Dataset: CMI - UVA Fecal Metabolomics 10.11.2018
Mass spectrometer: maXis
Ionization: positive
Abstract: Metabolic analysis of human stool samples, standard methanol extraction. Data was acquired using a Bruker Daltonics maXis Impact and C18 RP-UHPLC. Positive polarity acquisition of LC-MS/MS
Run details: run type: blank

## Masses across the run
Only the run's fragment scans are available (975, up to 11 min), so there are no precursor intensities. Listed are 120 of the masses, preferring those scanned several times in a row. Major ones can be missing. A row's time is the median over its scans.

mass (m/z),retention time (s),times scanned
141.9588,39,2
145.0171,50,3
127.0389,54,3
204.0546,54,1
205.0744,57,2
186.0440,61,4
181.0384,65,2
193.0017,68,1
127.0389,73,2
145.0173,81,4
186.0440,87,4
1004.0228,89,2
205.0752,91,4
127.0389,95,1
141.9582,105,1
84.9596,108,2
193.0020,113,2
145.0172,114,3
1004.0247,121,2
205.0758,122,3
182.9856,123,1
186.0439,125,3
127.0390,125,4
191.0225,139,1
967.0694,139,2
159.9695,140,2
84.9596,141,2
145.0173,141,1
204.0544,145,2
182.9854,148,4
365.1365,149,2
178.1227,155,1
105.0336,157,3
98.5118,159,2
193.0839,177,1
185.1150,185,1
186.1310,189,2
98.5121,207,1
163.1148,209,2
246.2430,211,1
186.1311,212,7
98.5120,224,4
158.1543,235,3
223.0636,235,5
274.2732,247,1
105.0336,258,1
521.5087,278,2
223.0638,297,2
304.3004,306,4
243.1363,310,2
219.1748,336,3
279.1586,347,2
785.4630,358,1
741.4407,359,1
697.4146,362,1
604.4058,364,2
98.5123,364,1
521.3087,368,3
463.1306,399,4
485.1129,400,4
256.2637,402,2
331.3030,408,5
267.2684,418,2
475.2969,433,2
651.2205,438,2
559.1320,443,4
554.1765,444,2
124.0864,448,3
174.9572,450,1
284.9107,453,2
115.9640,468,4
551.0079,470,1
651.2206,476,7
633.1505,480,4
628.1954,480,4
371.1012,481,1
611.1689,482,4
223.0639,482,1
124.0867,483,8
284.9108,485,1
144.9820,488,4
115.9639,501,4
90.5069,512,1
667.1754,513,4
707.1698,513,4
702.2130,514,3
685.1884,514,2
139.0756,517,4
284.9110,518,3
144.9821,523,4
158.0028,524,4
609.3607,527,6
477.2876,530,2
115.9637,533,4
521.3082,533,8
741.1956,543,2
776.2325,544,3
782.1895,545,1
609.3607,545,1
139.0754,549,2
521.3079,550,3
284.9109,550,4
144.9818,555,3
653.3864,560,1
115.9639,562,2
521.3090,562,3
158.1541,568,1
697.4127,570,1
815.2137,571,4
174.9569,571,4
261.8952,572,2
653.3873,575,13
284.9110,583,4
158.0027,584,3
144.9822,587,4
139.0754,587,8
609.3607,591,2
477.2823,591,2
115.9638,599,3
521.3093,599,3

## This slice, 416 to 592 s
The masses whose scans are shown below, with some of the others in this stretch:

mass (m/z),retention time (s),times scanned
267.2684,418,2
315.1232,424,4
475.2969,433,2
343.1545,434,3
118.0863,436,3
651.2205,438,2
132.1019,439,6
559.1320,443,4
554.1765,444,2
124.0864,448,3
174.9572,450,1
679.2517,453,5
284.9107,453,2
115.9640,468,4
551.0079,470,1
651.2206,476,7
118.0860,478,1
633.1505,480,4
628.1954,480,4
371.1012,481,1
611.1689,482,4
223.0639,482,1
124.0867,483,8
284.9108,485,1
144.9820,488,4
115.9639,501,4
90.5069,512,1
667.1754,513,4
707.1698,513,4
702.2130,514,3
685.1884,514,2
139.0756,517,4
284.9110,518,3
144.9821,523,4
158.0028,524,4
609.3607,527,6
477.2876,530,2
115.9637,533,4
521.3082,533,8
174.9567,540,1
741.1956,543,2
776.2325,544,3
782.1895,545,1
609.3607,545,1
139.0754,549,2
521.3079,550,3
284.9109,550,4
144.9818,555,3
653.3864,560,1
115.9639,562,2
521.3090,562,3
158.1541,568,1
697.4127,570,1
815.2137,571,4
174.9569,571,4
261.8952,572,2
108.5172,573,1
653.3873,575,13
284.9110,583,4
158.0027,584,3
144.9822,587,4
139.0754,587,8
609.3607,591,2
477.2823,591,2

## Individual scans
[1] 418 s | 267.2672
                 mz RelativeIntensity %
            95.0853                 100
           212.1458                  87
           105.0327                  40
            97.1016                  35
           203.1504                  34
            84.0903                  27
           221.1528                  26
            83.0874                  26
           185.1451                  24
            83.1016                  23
Tentative composition C18H35O+. This scan alone may not settle the call. Much of the strong signal is not assigned to this ion.

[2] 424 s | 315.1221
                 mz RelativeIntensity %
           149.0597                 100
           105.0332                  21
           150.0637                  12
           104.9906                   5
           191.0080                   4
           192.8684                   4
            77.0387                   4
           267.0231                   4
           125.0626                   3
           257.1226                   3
C18H19O5+; most likely C18H18O5 as [M+H]+. No structure assigned. This scan alone may not settle the call.
Peak assignments:
- 149.0597 = C9H9O2+
- 105.0332 = C7H5O+
Chance of each structure for C18H18O5 [M+H]+:
- 39% Diethylene glycol dibenzoate, O=C(OCCOCCOC(=O)c1ccccc1)c1ccccc1
- 61% not listed

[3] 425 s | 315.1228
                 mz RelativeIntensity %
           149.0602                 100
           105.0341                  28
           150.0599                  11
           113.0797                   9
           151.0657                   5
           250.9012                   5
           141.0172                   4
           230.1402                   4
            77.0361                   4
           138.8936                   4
[M+H]+ of C18H18O5; best candidate, uncertain: Diethylene glycol dibenzoate, O=C(OCCOCCOC(=O)c1ccccc1)c1ccccc1. This scan alone may not settle the call.
Peak assignments:
- 149.0602 = C9H9O2+
- 105.0341 = C7H5O+
Chance of each structure for C18H18O5 [M+H]+:
- 68% Diethylene glycol dibenzoate, O=C(OCCOCCOC(=O)c1ccccc1)c1ccccc1
- 32% not listed

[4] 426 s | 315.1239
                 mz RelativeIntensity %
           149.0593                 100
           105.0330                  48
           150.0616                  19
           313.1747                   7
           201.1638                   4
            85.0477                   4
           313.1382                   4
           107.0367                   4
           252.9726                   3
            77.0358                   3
[M+H]+ of C18H18O5; best candidate, uncertain: Diethylene glycol dibenzoate, O=C(OCCOCCOC(=O)c1ccccc1)c1ccccc1. This scan alone may not settle the call.
Peak assignments:
- 149.0593 = C9H9O2+
- 105.0330 = C7H5O+
Chance of each structure for C18H18O5 [M+H]+:
- 68% Diethylene glycol dibenzoate, O=C(OCCOCCOC(=O)c1ccccc1)c1ccccc1
- 32% not listed

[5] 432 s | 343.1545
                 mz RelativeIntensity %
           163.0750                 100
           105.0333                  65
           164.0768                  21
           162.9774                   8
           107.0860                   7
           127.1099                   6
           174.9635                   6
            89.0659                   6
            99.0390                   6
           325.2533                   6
Likely Di(propylene glycol) dibenzoate, CC(COCC(C)OC(=O)c1ccccc1)OC(=O)c1ccccc1 or a close isomer (C20H22O5, [M+H]+). This scan alone may not settle the call.
Peak assignments:
- 163.0750 = C10H11O2+
- 107.0860 = C8H11+
- 105.0333 = C7H5O+
Chance of each structure for C20H22O5 [M+H]+:
- 38% Di(propylene glycol) dibenzoate, CC(COCC(C)OC(=O)c1ccccc1)OC(=O)c1ccccc1
- 12% 3-(2-benzoyloxypropoxy)propyl benzoate, CC(COCCCOC(=O)c1ccccc1)OC(=O)c1ccccc1
- 11% 2-(2-benzoyloxypropoxy)propyl benzoate, CC(COC(=O)c1ccccc1)OCC(C)OC(=O)c1ccccc1
- 39% not listed

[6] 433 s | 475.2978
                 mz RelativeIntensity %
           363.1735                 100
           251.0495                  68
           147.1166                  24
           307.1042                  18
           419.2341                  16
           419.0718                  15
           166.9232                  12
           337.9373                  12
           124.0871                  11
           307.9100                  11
C28H44O4P+; most likely C28H43O4P as [M+H]+. No structure assigned.

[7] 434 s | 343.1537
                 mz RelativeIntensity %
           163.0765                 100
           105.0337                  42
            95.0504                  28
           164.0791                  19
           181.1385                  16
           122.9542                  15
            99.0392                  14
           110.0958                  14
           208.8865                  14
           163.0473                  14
Likely Di(propylene glycol) dibenzoate, CC(COCC(C)OC(=O)c1ccccc1)OC(=O)c1ccccc1 or a close isomer (C20H22O5, [M+H]+). Much of the strong signal is not assigned to this ion.

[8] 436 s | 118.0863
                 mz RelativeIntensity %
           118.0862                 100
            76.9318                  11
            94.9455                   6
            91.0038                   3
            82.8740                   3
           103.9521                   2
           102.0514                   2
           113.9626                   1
Tentative composition C5H12NO2+.

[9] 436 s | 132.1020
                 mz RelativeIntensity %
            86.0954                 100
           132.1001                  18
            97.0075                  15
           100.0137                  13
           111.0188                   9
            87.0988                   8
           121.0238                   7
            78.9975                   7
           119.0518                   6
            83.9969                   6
C6H14NO2+; most likely C6H13NO2 as [M+H]+. No structure assigned. This scan alone may not settle the call.
Peak assignments:
- 86.0954 = C5H12N+ (loss of CH2O2)
Chance of each structure for C6H13NO2 [M+H]+:
- 9% Leucine, CC(C)CC(N)C(=O)O
- 3% Isoleucine, CCC(C)C(N)C(=O)O
- 88% not listed

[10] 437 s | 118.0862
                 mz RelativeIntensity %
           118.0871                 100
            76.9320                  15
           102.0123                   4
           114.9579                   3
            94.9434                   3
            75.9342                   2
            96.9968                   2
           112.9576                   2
Tentative composition C5H12NO2+. This scan alone may not settle the call.

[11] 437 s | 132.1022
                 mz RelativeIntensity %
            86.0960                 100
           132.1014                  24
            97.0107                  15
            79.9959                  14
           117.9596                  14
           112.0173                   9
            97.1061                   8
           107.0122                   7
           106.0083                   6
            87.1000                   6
C6H14NO2+; most likely C6H13NO2 as [M+H]+. No structure assigned. Class: Carboxylic acids and derivatives. This scan alone may not settle the call.
Peak assignments:
- 132.1014 = C6H14NO2+ (precursor)
- 86.0960 = C5H12N+ (loss of CH2O2)
Chance of each structure for C6H13NO2 [M+H]+:
- 12% Leucine, CC(C)CC(N)C(=O)O
- 4% Isoleucine, CCC(C)C(N)C(=O)O
- 84% not listed

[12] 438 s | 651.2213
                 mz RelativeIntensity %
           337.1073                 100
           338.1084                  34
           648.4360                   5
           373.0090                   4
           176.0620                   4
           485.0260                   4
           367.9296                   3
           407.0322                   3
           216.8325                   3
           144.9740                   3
Ion formula C36H36NaO10+; adduct and structure open. This scan alone may not settle the call.

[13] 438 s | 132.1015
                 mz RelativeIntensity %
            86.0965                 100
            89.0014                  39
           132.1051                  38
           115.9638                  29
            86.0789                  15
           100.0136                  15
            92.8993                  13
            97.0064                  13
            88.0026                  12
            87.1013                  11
Ion formula C6H14NO2+; adduct and structure open. This scan alone may not settle the call. Much of the strong signal is not assigned to this ion.

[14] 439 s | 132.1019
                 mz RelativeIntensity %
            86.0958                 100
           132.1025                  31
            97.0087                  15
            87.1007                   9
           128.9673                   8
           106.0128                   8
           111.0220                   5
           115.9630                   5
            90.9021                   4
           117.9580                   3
C6H14NO2+; most likely C6H13NO2 as [M+H]+. No structure assigned. Class: Carboxylic acids and derivatives. This scan alone may not settle the call.
Peak assignments:
- 132.1025 = C6H14NO2+ (precursor)
- 86.0958 = C5H12N+ (loss of CH2O2)
Chance of each structure for C6H13NO2 [M+H]+:
- 47% Leucine, CC(C)CC(N)C(=O)O
- 6% Isoleucine, CCC(C)C(N)C(=O)O
- 47% not listed

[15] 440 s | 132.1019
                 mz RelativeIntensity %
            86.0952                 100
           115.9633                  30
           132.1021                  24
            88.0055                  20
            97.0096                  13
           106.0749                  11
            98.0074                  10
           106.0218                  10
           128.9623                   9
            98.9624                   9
Ion formula C6H14NO2+; adduct and structure open. This scan alone may not settle the call.

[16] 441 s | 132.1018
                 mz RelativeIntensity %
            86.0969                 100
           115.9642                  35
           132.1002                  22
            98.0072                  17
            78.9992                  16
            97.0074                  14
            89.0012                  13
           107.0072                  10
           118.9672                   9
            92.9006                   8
C6H14NO2+; most likely C6H13NO2 as [M+H]+. No structure assigned. Class: Carboxylic acids and derivatives. This scan alone may not settle the call.
Peak assignments:
- 86.0969 = C5H12N+ (loss of CH2O2)
Chance of each structure for C6H13NO2 [M+H]+:
- 11% Leucine, CC(C)CC(N)C(=O)O
- 5% Isoleucine, CCC(C)C(N)C(=O)O
- 3% Norleucine, CCCCC(N)C(=O)O
- 81% not listed

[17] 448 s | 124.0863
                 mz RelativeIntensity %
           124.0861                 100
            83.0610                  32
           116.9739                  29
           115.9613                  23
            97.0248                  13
Ion formula C6H10N3+; adduct and structure open. This scan alone may not settle the call.

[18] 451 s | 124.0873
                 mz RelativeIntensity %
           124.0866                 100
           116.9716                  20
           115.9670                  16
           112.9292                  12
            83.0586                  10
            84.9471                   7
Tentative composition C6H10N3+. This scan alone may not settle the call.

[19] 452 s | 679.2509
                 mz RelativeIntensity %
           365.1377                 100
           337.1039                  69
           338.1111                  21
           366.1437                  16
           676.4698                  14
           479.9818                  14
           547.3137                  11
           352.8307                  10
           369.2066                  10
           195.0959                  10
Tentative composition C35H35N8O5S+. This scan alone may not settle the call.
Chance of each structure for C35H34N8O5S [M+H]+:
- 17% [C-]#[N+]C(=Cc1cc2c(s1)-c1ccc(N(C)CCOC(=O)NCc3ccc(COc4nc(N)nc5nc[nH]c45)cc3)cc1C2(C)C)C(=O)OC
- 8% COC(=O)C(C#N)=Cc1cc2c(s1)-c1ccc(N(C)CCOC(=O)NCc3ccc(COc4nc(N)nc5nc[nH]c45)cc3)cc1C2(C)C
- 75% not listed

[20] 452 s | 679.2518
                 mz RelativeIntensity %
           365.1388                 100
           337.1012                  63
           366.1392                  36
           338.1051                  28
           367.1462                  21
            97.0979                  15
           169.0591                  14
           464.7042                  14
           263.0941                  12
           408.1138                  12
Tentative composition C35H35N8O5S+. This scan alone may not settle the call.
Chance of each structure for C35H34N8O5S [M+H]+:
- 17% [C-]#[N+]C(=Cc1cc2c(s1)-c1ccc(N(C)CCOC(=O)NCc3ccc(COc4nc(N)nc5nc[nH]c45)cc3)cc1C2(C)C)C(=O)OC
- 8% COC(=O)C(C#N)=Cc1cc2c(s1)-c1ccc(N(C)CCOC(=O)NCc3ccc(COc4nc(N)nc5nc[nH]c45)cc3)cc1C2(C)C
- 75% not listed

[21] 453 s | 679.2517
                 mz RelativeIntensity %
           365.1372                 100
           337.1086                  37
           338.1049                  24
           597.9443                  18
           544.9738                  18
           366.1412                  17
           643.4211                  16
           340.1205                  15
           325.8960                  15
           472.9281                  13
Tentative composition C36H35N6O8+. This scan alone may not settle the call.

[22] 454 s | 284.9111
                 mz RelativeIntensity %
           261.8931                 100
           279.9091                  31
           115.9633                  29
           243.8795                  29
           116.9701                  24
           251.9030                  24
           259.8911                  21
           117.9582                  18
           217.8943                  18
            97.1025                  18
Reads as inorganic or metal-containing ion. This scan alone may not settle the call.

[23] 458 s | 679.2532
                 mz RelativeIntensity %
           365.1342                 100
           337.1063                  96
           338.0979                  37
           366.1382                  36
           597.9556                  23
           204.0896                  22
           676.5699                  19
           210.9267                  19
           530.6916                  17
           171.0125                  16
Tentative composition C36H35N6O8+. This scan alone may not settle the call.

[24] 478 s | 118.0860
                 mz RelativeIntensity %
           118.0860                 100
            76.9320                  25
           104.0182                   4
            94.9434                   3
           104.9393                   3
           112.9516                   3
Tentative composition C5H12NO2+. The call may need more than this one scan.

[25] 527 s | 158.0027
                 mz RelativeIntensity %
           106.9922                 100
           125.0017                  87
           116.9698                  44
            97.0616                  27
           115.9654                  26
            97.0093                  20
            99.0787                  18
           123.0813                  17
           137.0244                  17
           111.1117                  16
No confident formula. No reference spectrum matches.

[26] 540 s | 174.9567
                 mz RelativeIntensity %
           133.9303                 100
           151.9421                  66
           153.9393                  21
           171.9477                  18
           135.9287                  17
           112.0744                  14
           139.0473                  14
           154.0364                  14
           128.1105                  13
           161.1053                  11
No confident formula. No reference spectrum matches.

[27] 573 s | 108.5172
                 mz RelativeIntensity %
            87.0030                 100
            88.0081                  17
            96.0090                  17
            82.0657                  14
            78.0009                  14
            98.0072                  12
No confident formula. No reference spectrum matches.

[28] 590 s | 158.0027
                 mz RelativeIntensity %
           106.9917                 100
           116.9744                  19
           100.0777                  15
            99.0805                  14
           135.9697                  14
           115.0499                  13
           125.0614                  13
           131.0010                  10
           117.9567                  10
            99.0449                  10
Candidate ion formulas, none certain: C4H4N3O2S+, score 0.11. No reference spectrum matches.

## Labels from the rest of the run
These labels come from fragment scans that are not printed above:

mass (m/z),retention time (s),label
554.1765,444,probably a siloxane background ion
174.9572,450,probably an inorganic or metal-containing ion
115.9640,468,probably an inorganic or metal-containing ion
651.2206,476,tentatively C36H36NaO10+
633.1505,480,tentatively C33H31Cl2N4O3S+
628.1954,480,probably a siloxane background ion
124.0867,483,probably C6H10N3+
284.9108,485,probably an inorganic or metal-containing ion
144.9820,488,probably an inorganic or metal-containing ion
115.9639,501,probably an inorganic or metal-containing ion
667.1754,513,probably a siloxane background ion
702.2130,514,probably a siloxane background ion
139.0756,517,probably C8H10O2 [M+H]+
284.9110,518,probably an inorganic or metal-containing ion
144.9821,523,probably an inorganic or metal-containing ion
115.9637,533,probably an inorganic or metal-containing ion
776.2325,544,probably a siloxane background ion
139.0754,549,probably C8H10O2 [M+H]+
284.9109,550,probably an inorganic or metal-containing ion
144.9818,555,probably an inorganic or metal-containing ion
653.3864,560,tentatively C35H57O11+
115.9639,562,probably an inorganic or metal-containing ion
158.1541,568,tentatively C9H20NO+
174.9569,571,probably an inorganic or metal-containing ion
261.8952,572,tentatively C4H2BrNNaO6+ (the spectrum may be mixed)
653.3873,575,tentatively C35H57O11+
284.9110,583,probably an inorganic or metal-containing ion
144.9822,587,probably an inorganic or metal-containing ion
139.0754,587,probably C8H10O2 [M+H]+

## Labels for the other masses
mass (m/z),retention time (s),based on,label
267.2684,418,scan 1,tentatively C18H35O+ (the spectrum may be mixed)
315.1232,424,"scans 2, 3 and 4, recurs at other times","tentatively Diethylene glycol dibenzoate, C18H18O5 [M+H]+, usually a lab contaminant (perhaps background, or a peak's tail)"
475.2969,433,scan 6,probably C28H43O4P [M+H]+
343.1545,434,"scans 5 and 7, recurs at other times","likely Di(propylene glycol) dibenzoate or an isomer, C20H22O5 [M+H]+, usually a lab contaminant (perhaps background, or a peak's tail)"
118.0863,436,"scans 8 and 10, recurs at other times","tentatively C5H12NO2+ (perhaps background, or a peak's tail)"
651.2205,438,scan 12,probably C36H36NaO10+
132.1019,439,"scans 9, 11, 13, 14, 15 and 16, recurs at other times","probably C6H13NO2 [M+H]+ (perhaps background, or a peak's tail)"
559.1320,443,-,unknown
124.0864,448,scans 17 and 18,probably C6H10N3+
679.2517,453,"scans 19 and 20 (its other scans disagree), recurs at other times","tentatively C35H35N8O5S+ (perhaps background, or a peak's tail)"
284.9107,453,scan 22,probably an inorganic or metal-containing ion
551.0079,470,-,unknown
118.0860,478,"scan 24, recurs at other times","tentatively C5H12NO2+ (perhaps background, or a peak's tail)"
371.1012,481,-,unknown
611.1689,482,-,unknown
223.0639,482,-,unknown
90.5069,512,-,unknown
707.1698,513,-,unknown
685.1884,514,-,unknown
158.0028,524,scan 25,unknown
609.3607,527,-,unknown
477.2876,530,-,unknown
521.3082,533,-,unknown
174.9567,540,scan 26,unknown
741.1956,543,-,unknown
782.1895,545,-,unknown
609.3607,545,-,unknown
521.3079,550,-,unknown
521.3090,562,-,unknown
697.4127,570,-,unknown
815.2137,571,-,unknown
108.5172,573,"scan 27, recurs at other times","unknown (perhaps background, or a peak's tail)"
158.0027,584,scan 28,unknown
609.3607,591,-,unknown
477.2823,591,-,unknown